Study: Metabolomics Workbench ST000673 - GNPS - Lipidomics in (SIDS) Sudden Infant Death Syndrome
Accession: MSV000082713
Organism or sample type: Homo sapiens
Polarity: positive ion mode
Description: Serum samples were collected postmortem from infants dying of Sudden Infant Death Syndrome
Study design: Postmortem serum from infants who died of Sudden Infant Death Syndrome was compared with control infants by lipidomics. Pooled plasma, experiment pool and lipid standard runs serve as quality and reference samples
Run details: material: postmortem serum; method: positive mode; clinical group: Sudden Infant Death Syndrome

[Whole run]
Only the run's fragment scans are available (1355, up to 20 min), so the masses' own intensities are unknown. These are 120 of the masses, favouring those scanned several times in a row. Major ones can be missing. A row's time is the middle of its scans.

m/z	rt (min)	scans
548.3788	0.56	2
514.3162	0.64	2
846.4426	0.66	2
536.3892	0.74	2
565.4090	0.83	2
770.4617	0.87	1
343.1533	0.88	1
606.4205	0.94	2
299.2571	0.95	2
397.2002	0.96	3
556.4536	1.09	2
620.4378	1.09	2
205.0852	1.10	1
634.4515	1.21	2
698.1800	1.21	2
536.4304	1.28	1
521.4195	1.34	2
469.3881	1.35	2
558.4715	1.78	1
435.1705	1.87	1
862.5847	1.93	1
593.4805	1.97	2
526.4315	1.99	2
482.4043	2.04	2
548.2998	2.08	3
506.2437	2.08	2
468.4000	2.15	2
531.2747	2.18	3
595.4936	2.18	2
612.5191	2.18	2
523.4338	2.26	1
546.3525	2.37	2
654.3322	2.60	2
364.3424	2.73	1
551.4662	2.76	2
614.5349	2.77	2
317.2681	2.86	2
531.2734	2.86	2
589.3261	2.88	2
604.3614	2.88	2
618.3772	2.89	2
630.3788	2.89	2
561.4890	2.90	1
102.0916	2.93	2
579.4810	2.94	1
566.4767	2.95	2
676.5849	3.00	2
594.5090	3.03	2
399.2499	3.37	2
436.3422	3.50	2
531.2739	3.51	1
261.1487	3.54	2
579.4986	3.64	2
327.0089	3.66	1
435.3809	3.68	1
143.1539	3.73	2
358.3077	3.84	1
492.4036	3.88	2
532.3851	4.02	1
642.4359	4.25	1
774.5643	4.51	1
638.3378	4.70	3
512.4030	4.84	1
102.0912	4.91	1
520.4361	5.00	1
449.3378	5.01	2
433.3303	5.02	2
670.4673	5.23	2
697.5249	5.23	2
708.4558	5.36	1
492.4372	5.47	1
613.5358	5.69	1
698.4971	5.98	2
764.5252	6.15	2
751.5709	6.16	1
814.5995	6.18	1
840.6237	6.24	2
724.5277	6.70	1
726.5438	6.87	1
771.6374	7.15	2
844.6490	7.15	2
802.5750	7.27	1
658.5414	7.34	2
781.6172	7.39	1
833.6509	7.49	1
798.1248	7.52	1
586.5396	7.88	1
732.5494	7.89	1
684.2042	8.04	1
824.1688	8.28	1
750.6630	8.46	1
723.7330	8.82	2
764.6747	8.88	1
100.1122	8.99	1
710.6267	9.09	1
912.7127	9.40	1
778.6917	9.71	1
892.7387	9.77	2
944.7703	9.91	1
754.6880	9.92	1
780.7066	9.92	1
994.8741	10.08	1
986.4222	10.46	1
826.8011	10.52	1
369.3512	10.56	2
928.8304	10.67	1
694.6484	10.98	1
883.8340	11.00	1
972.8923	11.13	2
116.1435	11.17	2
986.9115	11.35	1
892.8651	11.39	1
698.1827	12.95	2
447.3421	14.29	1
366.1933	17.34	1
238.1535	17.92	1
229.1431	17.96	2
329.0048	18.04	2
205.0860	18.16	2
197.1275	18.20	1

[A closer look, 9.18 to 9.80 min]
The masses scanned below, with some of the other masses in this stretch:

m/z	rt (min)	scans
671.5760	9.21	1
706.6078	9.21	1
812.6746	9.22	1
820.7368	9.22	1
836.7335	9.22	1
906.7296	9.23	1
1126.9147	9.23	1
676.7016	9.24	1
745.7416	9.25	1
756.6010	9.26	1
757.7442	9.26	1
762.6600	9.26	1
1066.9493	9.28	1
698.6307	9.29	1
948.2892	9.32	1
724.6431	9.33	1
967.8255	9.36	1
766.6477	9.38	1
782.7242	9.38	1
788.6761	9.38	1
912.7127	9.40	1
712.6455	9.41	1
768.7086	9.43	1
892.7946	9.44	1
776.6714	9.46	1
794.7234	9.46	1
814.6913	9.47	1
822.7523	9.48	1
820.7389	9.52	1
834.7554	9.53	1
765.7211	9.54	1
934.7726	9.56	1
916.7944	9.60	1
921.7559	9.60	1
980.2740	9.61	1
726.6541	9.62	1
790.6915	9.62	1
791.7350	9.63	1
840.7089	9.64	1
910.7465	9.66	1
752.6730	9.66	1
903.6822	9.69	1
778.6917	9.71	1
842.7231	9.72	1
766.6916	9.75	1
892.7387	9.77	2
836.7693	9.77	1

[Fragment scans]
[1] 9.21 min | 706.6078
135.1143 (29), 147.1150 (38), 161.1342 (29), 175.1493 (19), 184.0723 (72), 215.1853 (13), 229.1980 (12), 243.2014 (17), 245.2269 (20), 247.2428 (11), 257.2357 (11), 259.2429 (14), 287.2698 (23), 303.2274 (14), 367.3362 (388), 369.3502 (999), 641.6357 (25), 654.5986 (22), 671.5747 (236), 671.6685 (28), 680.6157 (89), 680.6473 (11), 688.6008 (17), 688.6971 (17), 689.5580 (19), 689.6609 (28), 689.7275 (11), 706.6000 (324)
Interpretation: [M+NH4]+ of CE 20:4;O, C47H76O3.
Assigned peaks: m/z 367.3362 C27H43+; m/z 369.3502 C27H45+; m/z 671.5747 C47H75O2+ (H2O + NH3 lost)

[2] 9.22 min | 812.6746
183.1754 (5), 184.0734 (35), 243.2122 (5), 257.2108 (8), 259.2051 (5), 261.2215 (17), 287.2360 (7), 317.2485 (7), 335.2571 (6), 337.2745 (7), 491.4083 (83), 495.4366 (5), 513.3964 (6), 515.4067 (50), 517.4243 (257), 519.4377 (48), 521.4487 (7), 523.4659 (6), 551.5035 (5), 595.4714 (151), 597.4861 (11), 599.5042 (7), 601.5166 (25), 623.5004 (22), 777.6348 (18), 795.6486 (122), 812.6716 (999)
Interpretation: [M+NH4]+ of TG 48:6, C51H86O6 (rule-based lipid annotation).
Assigned peaks: m/z 261.2215 C18H29O+; m/z 491.4083 C31H55O4+; m/z 517.4243 C33H57O4+; m/z 595.4714 C39H63O4+; m/z 597.4861 C39H65O4+; m/z 601.5166 C39H69O4+; m/z 795.6486 C51H87O6+ (NH3 lost); m/z 812.6716 C51H90NO6+ precursor

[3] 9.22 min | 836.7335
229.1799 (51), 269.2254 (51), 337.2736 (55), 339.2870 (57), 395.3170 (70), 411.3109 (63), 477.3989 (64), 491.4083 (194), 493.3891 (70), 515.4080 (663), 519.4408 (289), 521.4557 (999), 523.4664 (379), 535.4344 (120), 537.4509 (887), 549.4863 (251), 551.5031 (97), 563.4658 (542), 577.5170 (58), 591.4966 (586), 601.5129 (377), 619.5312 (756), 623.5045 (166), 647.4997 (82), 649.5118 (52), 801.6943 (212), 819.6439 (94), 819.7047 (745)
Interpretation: Ion formula probably C51H98NO7+.
Assigned peaks: m/z 229.1799 C13H25O3+; m/z 269.2254 C20H29+; m/z 337.2736 C21H37O3+; m/z 395.3170 C24H43O4+; m/z 411.3109 C24H43O5+; m/z 491.4083 C31H55O4+; m/z 493.3891 C30H53O5+; m/z 519.4408 C33H59O4+; m/z 521.4557 C33H61O4+; m/z 535.4344 C33H59O5+; m/z 537.4509 C33H61O5+; m/z 549.4863 C35H65O4+; m/z 551.5031 C35H67O4+; m/z 563.4658 C35H63O5+; m/z 577.5170 C37H69O4+; m/z 591.4966 C37H67O5+; m/z 619.5312 C39H71O5+; m/z 801.6943 C51H93O6+ (H2O + NH3 lost); m/z 819.7047 C51H95O7+ (NH3 lost)

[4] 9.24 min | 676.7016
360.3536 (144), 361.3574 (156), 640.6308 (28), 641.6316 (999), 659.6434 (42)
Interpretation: Likely inorganic or metal-containing ion.

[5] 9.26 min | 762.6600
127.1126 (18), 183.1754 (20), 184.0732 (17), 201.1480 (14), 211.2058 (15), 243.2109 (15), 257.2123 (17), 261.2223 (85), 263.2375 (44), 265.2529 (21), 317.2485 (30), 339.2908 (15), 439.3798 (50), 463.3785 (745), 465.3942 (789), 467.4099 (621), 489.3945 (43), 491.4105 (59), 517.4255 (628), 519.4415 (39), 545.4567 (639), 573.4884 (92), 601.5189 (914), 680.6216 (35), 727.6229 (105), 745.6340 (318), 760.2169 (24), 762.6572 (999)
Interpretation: triacylglycerol; TG 44:3; C47H84O6; [M+NH4]+. Sum composition; the individual chains are not resolved.
Assigned peaks: m/z 261.2223 C18H29O+; m/z 263.2375 C18H31O+; m/z 439.3798 C27H51O4+; m/z 463.3785 C29H51O4+; m/z 465.3942 C29H53O4+; m/z 467.4099 C29H55O4+; m/z 489.3945 C31H53O4+; m/z 491.4105 C31H55O4+; m/z 517.4255 C33H57O4+; m/z 519.4415 C33H59O4+; m/z 545.4567 C35H61O4+; m/z 573.4884 C37H65O4+ (C10H23NO2 lost); m/z 601.5189 C39H69O4+ (C8H19NO2 lost); m/z 727.6229 C47H83O5+ (H2O + NH3 lost); m/z 745.6340 C47H85O6+ (NH3 lost); m/z 762.6572 C47H88NO6+ precursor

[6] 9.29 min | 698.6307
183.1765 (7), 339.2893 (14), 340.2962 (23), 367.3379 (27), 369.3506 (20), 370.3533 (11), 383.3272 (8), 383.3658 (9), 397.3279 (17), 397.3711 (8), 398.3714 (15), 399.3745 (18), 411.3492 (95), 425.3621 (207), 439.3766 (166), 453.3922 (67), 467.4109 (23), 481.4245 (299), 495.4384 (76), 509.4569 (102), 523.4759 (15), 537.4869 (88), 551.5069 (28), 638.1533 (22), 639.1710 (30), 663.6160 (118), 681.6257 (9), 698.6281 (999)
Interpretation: The ion is C42H84NO6+.
Assigned peaks: m/z 339.2893 C21H39O3+; m/z 367.3379 C27H43+; m/z 369.3506 C27H45+; m/z 411.3492 C25H47O4+; m/z 425.3621 C26H49O4+; m/z 439.3766 C27H51O4+; m/z 453.3922 C28H53O4+; m/z 467.4109 C29H55O4+; m/z 481.4245 C30H57O4+; m/z 509.4569 C32H61O4+ (C10H23NO2 lost); m/z 523.4759 C33H63O4+ (C9H21NO2 lost); m/z 537.4869 C34H65O4+ (C8H19NO2 lost); m/z 551.5069 C35H67O4+ (C7H17NO2 lost); m/z 698.6281 C42H84NO6+ precursor

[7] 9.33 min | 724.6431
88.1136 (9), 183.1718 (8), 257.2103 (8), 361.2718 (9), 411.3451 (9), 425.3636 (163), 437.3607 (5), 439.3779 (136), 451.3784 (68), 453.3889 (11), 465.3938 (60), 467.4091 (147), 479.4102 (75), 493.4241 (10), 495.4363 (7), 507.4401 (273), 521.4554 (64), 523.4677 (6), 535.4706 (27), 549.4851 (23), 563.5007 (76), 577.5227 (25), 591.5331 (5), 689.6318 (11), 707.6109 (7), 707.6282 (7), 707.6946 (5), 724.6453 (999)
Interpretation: triacylglycerol; TG 41:1; C44H82O6; [M+NH4]+.
Assigned peaks: m/z 425.3636 C26H49O4+; m/z 439.3779 C27H51O4+; m/z 451.3784 C28H51O4+; m/z 465.3938 C29H53O4+; m/z 467.4091 C29H55O4+; m/z 479.4102 C30H55O4+; m/z 507.4401 C32H59O4+; m/z 521.4554 C33H61O4+; m/z 535.4706 C34H63O4+ (C10H23NO2 lost); m/z 577.5227 C37H69O4+ (C7H17NO2 lost); m/z 724.6453 C44H86NO6+ precursor

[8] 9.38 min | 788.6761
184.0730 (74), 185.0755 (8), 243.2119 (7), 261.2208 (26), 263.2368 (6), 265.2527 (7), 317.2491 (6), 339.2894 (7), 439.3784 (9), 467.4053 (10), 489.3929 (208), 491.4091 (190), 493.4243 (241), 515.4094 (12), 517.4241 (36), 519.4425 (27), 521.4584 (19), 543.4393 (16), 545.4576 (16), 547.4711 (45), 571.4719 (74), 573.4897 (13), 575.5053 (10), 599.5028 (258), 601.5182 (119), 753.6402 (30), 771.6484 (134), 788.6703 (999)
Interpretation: triacylglycerol; TG 46:4; C49H86O6; [M+NH4]+.
Assigned peaks: m/z 261.2208 C18H29O+; m/z 489.3929 C31H53O4+; m/z 491.4091 C31H55O4+; m/z 493.4243 C31H57O4+; m/z 515.4094 C33H55O4+; m/z 517.4241 C33H57O4+; m/z 519.4425 C33H59O4+; m/z 521.4584 C33H61O4+; m/z 543.4393 C35H59O4+; m/z 545.4576 C35H61O4+; m/z 547.4711 C35H63O4+; m/z 571.4719 C37H63O4+; m/z 573.4897 C37H65O4+; m/z 599.5028 C39H67O4+ (C10H23NO2 lost); m/z 601.5182 C39H69O4+ (C10H21NO2 lost); m/z 753.6402 C49H85O5+ (H2O + NH3 lost); m/z 771.6484 C49H87O6+ (NH3 lost); m/z 788.6703 C49H90NO6+ precursor

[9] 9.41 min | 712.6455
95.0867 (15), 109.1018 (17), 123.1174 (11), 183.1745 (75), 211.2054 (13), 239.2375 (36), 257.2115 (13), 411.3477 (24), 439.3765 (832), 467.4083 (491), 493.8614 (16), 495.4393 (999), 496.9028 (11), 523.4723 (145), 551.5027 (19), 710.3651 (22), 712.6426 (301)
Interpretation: Level 3: TG 40:0 | C43H82O6 | [M+NH4]+.
Assigned peaks: m/z 183.1745 C12H23O+; m/z 439.3765 C27H51O4+; m/z 467.4083 C29H55O4+; m/z 495.4393 C31H59O4+; m/z 523.4723 C33H63O4+ (C10H23NO2 lost); m/z 712.6426 C43H86NO6+ precursor

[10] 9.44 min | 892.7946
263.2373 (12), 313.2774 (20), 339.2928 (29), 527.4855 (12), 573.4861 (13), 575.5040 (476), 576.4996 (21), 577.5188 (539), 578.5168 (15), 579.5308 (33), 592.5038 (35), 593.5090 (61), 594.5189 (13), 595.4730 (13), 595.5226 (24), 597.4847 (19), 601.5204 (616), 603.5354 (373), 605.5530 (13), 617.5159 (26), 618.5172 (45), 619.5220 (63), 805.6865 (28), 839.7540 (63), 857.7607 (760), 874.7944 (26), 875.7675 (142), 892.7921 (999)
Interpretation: Likely formula C55H102O7 ([M+NH4]+, ion C55H106NO7+).
Assigned peaks: m/z 575.5040 C37H67O4+; m/z 577.5188 C37H69O4+; m/z 603.5354 C39H71O4+; m/z 839.7540 C55H99O5+ (2 H2O + NH3 lost); m/z 857.7607 C55H101O6+ (H2O + NH3 lost); m/z 875.7675 C55H103O7+ (NH3 lost); m/z 892.7921 C55H106NO7+ precursor

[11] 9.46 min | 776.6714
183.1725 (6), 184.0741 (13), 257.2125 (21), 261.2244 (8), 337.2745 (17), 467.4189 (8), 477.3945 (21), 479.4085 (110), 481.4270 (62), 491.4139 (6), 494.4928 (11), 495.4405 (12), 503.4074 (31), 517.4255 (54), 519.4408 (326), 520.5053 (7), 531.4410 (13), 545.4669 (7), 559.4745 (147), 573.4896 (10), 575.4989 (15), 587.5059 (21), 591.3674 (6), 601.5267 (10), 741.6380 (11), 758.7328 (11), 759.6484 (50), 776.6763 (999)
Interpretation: Lipid: TG 45:3 (C48H86O6, [M+NH4]+).
Assigned peaks: m/z 257.2125 C15H29O3+; m/z 337.2745 C21H37O3+; m/z 477.3945 C30H53O4+; m/z 479.4085 C30H55O4+; m/z 481.4270 C30H57O4+; m/z 503.4074 C32H55O4+; m/z 517.4255 C33H57O4+; m/z 519.4408 C33H59O4+; m/z 531.4410 C34H59O4+; m/z 559.4745 C36H63O4+; m/z 587.5059 C38H67O4+ (C10H23NO2 lost); m/z 759.6484 C48H87O6+ (NH3 lost); m/z 776.6763 C48H90NO6+ precursor

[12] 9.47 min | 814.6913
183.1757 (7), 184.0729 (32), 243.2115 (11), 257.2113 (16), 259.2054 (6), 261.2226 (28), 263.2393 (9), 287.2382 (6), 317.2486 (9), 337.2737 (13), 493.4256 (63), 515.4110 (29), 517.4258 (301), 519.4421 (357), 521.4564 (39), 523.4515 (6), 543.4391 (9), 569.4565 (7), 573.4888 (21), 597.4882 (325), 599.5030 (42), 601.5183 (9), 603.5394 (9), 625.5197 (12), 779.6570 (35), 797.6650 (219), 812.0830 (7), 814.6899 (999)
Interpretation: [M+NH4]+ of TG 48:5, C51H88O6 (rule-based lipid annotation).
Assigned peaks: m/z 257.2113 C15H29O3+; m/z 261.2226 C18H29O+; m/z 493.4256 C31H57O4+; m/z 515.4110 C33H55O4+; m/z 517.4258 C33H57O4+; m/z 519.4421 C33H59O4+; m/z 521.4564 C33H61O4+; m/z 573.4888 C37H65O4+; m/z 597.4882 C39H65O4+; m/z 599.5030 C39H67O4+; m/z 779.6570 C51H87O5+ (H2O + NH3 lost); m/z 797.6650 C51H89O6+ (NH3 lost); m/z 814.6899 C51H92NO6+ precursor

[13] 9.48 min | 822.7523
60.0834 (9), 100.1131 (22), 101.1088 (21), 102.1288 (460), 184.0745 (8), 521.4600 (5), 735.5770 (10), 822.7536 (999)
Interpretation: Ion formula probably C51H100NO6+. This scan alone may not settle the call.

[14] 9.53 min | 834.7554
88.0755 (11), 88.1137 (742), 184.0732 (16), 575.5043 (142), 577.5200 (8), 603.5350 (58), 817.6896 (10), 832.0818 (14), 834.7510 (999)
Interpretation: The ion is C52H100NO6+. This scan alone may not settle the call.

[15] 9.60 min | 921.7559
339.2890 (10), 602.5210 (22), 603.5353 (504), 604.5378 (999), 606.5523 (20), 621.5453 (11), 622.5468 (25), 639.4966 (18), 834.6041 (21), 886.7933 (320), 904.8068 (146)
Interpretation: Ion formula probably C57H102NaO7+.

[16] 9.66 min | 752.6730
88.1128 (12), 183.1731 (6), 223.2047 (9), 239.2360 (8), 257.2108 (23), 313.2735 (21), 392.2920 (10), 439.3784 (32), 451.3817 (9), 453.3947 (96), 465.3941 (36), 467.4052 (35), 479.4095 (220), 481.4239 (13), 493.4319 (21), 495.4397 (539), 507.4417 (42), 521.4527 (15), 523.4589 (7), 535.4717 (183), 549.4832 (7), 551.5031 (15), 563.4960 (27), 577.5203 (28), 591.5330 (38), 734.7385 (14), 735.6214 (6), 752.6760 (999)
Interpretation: Lipid: TG 43:1 (C46H86O6, [M+NH4]+).
Assigned peaks: m/z 257.2108 C15H29O3+; m/z 439.3784 C27H51O4+; m/z 453.3947 C28H53O4+; m/z 465.3941 C29H53O4+; m/z 479.4095 C30H55O4+; m/z 495.4397 C31H59O4+; m/z 507.4417 C32H59O4+; m/z 535.4717 C34H63O4+; m/z 577.5203 C37H69O4+ (C9H21NO2 lost); m/z 591.5330 C38H71O4+ (C8H19NO2 lost); m/z 752.6760 C46H90NO6+ precursor

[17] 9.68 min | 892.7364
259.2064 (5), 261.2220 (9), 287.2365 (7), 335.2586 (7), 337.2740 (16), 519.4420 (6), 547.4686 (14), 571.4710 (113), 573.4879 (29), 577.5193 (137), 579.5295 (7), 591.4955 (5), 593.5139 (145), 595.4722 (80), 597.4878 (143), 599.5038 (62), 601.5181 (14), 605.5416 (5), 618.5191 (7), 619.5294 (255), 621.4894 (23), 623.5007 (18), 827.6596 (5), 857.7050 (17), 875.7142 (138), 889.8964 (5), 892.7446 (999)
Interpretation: [M+NH4]+ of TG 54:8, C57H94O6 (rule-based lipid annotation).
Assigned peaks: m/z 337.2740 C21H37O3+; m/z 571.4710 C37H63O4+; m/z 573.4879 C37H65O4+; m/z 577.5193 C37H69O4+; m/z 593.5139 C37H69O5+; m/z 595.4722 C39H63O4+; m/z 597.4878 C39H65O4+; m/z 599.5038 C39H67O4+; m/z 601.5181 C39H69O4+; m/z 619.5294 C39H71O5+; m/z 621.4894 C41H65O4+; m/z 623.5007 C41H67O4+; m/z 857.7050 C57H93O5+ (H2O + NH3 lost); m/z 875.7142 C57H95O6+ (NH3 lost); m/z 892.7446 C57H98NO6+ precursor

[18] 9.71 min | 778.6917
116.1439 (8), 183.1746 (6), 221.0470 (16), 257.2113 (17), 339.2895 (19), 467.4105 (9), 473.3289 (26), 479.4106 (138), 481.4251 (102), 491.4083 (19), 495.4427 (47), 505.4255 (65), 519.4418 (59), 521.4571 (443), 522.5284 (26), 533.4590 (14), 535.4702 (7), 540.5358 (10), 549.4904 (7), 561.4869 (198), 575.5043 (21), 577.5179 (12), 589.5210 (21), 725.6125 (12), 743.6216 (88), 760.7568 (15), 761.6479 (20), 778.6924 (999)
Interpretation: Level 3: TG 45:2 | C48H88O6 | [M+NH4]+.
Assigned peaks: m/z 339.2895 C21H39O3+; m/z 479.4106 C30H55O4+; m/z 481.4251 C30H57O4+; m/z 491.4083 C31H55O4+; m/z 495.4427 C31H59O4+; m/z 505.4255 C32H57O4+; m/z 519.4418 C33H59O4+; m/z 521.4571 C33H61O4+; m/z 522.5284 C34H68NO2+; m/z 561.4869 C36H65O4+; m/z 575.5043 C37H67O4+; m/z 589.5210 C38H69O4+ (C10H23NO2 lost); m/z 778.6924 C48H92NO6+ precursor

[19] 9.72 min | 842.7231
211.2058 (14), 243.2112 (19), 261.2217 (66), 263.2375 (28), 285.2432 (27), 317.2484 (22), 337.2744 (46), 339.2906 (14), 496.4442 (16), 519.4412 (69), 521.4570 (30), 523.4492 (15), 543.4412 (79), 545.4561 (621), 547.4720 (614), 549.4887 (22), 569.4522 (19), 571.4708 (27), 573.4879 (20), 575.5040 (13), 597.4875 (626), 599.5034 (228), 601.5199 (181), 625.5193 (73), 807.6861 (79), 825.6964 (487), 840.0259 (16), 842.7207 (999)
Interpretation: triacylglycerol; TG 50:5; C53H92O6; [M+NH4]+.
Assigned peaks: m/z 261.2217 C18H29O+; m/z 263.2375 C18H31O+; m/z 285.2432 C17H33O3+; m/z 337.2744 C21H37O3+; m/z 519.4412 C33H59O4+; m/z 521.4570 C33H61O4+; m/z 543.4412 C35H59O4+; m/z 545.4561 C35H61O4+; m/z 547.4720 C35H63O4+; m/z 571.4708 C37H63O4+; m/z 597.4875 C39H65O4+; m/z 599.5034 C39H67O4+; m/z 601.5199 C39H69O4+; m/z 625.5193 C41H69O4+; m/z 807.6861 C53H91O5+ (H2O + NH3 lost); m/z 825.6964 C53H93O6+ (NH3 lost); m/z 842.7207 C53H96NO6+ precursor

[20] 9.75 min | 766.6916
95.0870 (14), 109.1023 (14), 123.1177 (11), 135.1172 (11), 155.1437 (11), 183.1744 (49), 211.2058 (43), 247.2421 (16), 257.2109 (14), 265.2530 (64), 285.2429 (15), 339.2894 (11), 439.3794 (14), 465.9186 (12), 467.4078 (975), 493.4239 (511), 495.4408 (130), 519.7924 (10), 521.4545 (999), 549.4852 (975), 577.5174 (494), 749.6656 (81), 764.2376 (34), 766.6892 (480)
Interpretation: Lipid: TG 44:1 (C47H88O6, [M+NH4]+).
Assigned peaks: m/z 183.1744 C12H23O+; m/z 211.2058 C14H27O+; m/z 265.2530 C18H33O+; m/z 467.4078 C29H55O4+; m/z 493.4239 C31H57O4+; m/z 495.4408 C31H59O4+; m/z 521.4545 C33H61O4+; m/z 577.5174 C37H69O4+ (C10H23NO2 lost); m/z 749.6656 C47H89O6+ (NH3 lost); m/z 766.6892 C47H92NO6+ precursor

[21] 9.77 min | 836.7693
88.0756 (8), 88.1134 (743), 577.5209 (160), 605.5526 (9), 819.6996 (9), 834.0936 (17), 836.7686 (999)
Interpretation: Ion formula probably C52H102NO6+. This scan alone may not settle the call.

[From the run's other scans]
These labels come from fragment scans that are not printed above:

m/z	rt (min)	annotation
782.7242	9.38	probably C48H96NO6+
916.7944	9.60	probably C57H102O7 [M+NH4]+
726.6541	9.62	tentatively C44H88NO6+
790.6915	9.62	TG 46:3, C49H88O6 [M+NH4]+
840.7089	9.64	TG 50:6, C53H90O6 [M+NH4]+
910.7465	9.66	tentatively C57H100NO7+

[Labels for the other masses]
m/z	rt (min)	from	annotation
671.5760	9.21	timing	probably [M+H-H2O]+ of the molecule that gives 706.6078 (CE 20:4;O)
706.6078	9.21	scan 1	CE 20:4;O, C47H76O3 [M+NH4]+
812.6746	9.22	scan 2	TG 48:6, C51H86O6 [M+NH4]+
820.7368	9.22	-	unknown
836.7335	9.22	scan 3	tentatively C51H98NO7+
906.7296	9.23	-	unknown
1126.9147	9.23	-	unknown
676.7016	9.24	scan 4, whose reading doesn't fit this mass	unknown
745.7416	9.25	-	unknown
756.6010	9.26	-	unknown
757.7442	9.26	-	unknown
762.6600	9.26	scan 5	TG 44:3, C47H84O6 [M+NH4]+
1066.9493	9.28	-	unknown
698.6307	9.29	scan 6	C42H84NO6+
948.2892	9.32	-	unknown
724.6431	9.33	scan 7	TG 41:1, C44H82O6 [M+NH4]+
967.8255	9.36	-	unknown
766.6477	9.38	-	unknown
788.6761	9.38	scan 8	TG 46:4, C49H86O6 [M+NH4]+
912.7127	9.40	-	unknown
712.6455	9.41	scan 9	TG 40:0, C43H82O6 [M+NH4]+
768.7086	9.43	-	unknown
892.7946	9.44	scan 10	probably C55H102O7 [M+NH4]+
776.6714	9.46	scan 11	TG 45:3, C48H86O6 [M+NH4]+
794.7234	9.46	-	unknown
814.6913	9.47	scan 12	TG 48:5, C51H88O6 [M+NH4]+
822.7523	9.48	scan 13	tentatively C51H100NO6+
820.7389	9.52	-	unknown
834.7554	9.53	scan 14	probably C52H100NO6+
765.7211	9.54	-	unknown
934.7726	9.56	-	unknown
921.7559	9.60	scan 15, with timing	probably [M+Na]+ of the molecule that gives 916.7944 (C57H102O7)
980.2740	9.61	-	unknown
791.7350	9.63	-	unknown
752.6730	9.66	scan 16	TG 43:1, C46H86O6 [M+NH4]+
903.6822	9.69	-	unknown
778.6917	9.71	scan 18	TG 45:2, C48H88O6 [M+NH4]+
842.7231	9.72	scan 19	TG 50:5, C53H92O6 [M+NH4]+
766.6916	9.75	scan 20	TG 44:1, C47H88O6 [M+NH4]+
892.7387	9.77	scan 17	TG 54:8, C57H94O6 [M+NH4]+
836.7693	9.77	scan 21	tentatively C52H102NO6+

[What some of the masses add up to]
- At 9.21 min, 2 masses probably come from one molecule, CE 20:4;O (C47H76O3): 706.6078 [M+NH4]+ and 671.5760 [M+H-H2O]+.
- At 9.60 min, 2 masses probably come from one molecule, C57H102O7: 916.7944 [M+NH4]+ and 921.7559 [M+Na]+.